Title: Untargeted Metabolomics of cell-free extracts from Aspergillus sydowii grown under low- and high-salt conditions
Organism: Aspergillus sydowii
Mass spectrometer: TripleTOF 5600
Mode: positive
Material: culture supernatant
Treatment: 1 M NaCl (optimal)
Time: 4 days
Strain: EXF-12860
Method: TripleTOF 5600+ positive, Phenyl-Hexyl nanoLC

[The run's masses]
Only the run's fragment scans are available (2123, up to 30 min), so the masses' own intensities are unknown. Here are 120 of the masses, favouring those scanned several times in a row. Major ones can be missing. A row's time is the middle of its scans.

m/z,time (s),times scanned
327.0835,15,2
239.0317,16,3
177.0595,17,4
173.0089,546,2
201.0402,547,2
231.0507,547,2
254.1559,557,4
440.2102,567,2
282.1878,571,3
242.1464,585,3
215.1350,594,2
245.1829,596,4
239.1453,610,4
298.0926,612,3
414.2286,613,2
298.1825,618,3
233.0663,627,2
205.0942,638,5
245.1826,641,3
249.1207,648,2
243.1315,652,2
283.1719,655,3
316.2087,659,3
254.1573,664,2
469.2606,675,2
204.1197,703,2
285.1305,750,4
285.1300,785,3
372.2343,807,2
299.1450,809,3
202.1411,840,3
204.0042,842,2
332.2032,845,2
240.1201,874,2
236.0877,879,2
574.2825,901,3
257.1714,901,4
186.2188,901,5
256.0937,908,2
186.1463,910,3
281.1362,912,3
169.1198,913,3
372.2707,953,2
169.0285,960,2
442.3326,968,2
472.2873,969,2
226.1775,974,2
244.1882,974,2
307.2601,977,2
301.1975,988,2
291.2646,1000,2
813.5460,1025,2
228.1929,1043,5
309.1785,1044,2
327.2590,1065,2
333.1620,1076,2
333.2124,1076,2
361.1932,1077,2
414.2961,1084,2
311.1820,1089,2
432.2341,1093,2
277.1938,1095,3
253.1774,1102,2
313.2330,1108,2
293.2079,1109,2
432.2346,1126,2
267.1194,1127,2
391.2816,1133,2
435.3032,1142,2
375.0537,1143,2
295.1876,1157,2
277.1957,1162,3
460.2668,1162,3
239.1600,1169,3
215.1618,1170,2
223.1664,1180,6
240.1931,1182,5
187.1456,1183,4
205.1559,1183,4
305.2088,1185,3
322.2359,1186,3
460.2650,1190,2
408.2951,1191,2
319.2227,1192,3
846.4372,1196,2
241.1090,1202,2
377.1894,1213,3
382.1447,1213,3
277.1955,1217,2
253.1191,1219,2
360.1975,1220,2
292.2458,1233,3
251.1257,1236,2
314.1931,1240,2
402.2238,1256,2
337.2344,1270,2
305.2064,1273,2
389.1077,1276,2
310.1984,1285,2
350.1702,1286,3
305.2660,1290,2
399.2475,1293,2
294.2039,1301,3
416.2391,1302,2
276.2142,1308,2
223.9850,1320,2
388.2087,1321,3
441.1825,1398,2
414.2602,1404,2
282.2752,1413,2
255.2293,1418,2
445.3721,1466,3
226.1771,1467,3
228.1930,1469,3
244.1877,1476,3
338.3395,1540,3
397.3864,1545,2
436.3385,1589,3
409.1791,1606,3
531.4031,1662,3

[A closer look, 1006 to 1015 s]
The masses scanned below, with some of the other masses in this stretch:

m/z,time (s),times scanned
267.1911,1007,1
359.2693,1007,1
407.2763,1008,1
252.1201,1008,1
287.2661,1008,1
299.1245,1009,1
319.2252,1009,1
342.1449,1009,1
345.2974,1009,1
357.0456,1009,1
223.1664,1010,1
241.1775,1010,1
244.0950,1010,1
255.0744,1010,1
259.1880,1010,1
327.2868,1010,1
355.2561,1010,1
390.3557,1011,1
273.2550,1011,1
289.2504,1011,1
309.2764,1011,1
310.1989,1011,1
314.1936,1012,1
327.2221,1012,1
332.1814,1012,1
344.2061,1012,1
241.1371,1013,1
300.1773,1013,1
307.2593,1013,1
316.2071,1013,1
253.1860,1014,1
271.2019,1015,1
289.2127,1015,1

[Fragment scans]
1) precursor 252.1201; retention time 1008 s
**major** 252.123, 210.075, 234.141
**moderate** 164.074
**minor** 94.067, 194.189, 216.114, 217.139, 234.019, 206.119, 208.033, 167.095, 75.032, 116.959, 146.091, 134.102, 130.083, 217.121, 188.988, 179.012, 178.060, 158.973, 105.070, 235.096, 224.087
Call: Neutral losses: C3H6 to 210.075. Best ion formula, uncertain: C11H19NNaO4+. Another ion of the same compound would help confirm this.

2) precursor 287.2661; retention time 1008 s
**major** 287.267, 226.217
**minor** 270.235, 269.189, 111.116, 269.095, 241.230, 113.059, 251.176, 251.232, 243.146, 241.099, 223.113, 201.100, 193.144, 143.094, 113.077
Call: Ion C16H35N2O2+, likely [M+H]+ of C16H34N2O2; structure open. This scan alone may not settle the call. (p = 0.85)

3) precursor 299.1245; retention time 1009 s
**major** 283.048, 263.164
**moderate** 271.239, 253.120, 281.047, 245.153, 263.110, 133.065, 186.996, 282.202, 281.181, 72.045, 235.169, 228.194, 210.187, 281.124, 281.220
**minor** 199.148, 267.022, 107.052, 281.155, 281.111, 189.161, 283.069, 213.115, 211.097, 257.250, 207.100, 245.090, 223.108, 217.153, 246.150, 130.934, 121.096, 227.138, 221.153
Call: Neutral losses: CH2O2 to 253.120. Best ion formula, uncertain: C18H19O4+. This scan alone may not settle the call. Much of the strong signal is not assigned to this ion.

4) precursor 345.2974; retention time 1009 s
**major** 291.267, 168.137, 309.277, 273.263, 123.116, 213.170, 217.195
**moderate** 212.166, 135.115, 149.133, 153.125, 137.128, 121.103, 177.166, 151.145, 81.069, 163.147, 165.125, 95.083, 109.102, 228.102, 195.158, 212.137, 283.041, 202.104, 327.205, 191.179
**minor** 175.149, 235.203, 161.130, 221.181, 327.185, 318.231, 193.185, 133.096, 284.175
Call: Neutral losses: 2 H2O to 309.277, 3 H2O to 291.267. Low-mass fragments fit 121.103 C9H13+, 109.102 C8H13+.

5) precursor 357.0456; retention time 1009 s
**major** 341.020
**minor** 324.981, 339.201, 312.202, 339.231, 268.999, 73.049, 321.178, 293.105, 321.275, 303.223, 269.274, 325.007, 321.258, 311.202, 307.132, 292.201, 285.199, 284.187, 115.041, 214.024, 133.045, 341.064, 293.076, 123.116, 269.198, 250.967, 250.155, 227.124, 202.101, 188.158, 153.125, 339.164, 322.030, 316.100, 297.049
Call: Reads as siloxane background ion. This scan alone may not settle the call. (p = 0.80)

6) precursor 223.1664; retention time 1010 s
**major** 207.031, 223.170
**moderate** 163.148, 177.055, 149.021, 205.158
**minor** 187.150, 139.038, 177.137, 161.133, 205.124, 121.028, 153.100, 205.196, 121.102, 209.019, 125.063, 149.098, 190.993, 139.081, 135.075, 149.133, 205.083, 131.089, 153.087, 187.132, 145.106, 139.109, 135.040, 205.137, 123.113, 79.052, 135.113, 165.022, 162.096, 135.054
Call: Neutral losses: H2O to 205.158. Ion C14H23O2+, likely [M+H]+ of C14H22O2; structure open.

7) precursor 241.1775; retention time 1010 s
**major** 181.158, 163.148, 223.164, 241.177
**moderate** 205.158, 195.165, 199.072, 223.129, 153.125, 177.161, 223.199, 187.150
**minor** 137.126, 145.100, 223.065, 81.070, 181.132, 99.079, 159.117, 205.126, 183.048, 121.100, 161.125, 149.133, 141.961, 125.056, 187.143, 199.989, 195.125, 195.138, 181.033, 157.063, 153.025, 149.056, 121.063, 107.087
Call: Neutral losses: 2 H2O to 205.158, C2H4O2 to 181.158, CH2O2 + H2O to 177.161. Ion formula C14H25O3+; adduct and structure open. This scan alone may not settle the call. (p = 0.91)

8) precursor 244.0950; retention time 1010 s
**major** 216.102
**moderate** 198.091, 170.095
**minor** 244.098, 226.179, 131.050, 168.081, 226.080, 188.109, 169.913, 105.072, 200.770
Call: Neutral losses: CO to 216.102, CH2O2 to 198.091, C2H2O3 to 170.095. [M+H]+ of C14H13NO3; best candidate, uncertain: 2-(2-formylpyrrol-1-yl)-3-phenylpropanoic acid, O=Cc1cccn1C(Cc1ccccc1)C(=O)O. (p = 0.67).
Chance of each structure for C14H13NO3 [M+H]+: 2-(2-formylpyrrol-1-yl)-3-phenylpropanoic acid, O=Cc1cccn1C(Cc1ccccc1)C(=O)O 67% | O=C(O)C1=CCC2C(Cc3ccccc3)C(=O)N12 4% | none of these 29%

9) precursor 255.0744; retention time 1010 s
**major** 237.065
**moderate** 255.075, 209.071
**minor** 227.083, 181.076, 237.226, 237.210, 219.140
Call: Ion C14H11N2O3+, likely [M+H]+ of C14H10N2O3; structure open. (p = 0.97).
Chance of each structure for C14H10N2O3 [M+H]+: 6-(hydroxymethyl)phenazine-1-carboxylic acid, O=C(O)c1cccc2nc3c(CO)cccc3nc12 23% | none of these 77%

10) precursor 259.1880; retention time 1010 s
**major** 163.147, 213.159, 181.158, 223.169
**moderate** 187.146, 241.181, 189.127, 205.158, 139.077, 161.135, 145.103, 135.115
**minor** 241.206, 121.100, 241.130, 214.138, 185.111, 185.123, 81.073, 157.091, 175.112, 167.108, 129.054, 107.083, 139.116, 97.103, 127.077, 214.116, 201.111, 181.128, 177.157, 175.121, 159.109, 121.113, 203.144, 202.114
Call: Neutral losses: 2 H2O to 223.169, 3 H2O to 205.158. Best ion formula, uncertain: C14H27O4+. (p = 0.57)

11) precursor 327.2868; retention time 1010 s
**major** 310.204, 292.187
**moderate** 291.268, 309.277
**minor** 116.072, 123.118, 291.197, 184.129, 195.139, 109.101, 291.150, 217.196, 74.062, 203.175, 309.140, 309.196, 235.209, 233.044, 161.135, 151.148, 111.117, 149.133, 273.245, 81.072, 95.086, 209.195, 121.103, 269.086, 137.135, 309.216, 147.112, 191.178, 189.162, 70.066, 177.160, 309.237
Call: Neutral losses: H2O to 309.277, 2 H2O to 291.268. Best ion formula, uncertain: C20H39O3+. Another ion of the same compound would help confirm this. Much of the strong signal is not assigned to this ion.

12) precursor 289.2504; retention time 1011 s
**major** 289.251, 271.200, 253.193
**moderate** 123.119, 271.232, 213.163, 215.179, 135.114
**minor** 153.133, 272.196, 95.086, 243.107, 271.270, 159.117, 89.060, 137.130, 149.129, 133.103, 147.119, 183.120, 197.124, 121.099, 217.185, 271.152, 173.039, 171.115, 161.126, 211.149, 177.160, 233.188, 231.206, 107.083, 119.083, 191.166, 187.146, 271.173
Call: Best ion formula, uncertain: C20H33O+. This scan alone may not settle the call.

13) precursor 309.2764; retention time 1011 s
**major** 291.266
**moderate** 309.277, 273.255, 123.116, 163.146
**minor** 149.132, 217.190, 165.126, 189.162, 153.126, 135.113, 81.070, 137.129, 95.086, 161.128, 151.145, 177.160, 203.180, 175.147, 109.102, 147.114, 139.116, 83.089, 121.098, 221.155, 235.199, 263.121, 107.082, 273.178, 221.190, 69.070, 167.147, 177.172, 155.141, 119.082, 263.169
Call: Neutral losses: H2O to 291.266, 2 H2O to 273.255. Ion formula C20H37O2+; adduct and structure open. This scan alone may not settle the call. (p = 0.97)

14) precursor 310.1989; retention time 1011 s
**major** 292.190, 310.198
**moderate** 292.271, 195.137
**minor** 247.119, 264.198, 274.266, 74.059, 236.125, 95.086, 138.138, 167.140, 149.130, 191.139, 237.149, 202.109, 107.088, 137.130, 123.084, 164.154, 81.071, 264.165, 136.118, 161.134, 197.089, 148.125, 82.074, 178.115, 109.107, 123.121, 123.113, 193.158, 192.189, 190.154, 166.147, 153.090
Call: Ion formula C17H28NO4+; adduct and structure open. (p = 0.99)

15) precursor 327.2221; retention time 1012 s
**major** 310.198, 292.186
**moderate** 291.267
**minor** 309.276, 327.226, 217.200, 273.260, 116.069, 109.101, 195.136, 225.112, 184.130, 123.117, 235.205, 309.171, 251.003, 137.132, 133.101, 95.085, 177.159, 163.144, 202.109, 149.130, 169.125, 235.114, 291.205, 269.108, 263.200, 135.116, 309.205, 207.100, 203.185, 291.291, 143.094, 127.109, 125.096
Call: Neutral losses: NH3 to 310.198, H2O + NH3 to 292.186. Low-mass fragments fit 116.069 C5H10NO2+. Tentative formulas, best first: C16H31N4OS+, score 0.21.

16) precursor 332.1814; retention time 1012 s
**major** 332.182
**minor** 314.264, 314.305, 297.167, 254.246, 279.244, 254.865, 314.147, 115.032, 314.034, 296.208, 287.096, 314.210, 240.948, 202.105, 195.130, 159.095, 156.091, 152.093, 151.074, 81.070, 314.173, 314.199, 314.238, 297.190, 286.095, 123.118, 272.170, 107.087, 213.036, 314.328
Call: Ion formula C17H27NNaO4+; adduct and structure open. Another ion of the same compound would help confirm this.

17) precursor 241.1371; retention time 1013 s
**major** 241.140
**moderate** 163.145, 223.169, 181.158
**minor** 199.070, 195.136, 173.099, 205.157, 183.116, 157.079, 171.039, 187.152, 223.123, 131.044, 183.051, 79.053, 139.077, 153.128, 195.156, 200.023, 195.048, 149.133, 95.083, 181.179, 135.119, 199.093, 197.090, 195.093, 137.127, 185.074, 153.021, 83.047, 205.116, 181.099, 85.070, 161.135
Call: Neutral losses: C4H8 to 185.074. Low-mass fragments fit 135.119 C10H15+.

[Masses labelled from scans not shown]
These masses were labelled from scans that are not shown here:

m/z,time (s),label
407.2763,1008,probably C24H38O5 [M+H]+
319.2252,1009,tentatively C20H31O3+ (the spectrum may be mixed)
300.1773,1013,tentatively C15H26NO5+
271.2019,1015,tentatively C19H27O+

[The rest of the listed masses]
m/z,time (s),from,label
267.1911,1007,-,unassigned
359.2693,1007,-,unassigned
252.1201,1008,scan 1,tentatively C11H19NNaO4+
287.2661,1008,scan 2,probably C16H34N2O2 [M+H]+
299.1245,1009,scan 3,tentatively C18H19O4+ (the spectrum may be mixed)
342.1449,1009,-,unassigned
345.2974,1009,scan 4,unassigned
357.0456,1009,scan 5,probably a siloxane background ion
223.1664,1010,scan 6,probably C14H22O2 [M+H]+
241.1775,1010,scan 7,probably C14H25O3+
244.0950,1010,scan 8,"tentatively 2-(2-formylpyrrol-1-yl)-3-phenylpropanoic acid, C14H13NO3 [M+H]+"
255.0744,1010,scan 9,probably C14H10N2O3 [M+H]+
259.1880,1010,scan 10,tentatively C14H27O4+
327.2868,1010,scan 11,tentatively C20H39O3+ (the spectrum may be mixed)
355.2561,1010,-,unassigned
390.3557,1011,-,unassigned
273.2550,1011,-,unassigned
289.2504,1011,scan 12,tentatively C20H33O+
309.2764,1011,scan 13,probably C20H37O2+
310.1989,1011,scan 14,C17H28NO4+
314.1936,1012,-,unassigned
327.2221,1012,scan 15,unassigned
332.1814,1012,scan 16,probably C17H27NNaO4+
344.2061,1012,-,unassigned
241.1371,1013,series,"probably a PEG-type polymer or detergent, one of a series with steps of C2H4O"
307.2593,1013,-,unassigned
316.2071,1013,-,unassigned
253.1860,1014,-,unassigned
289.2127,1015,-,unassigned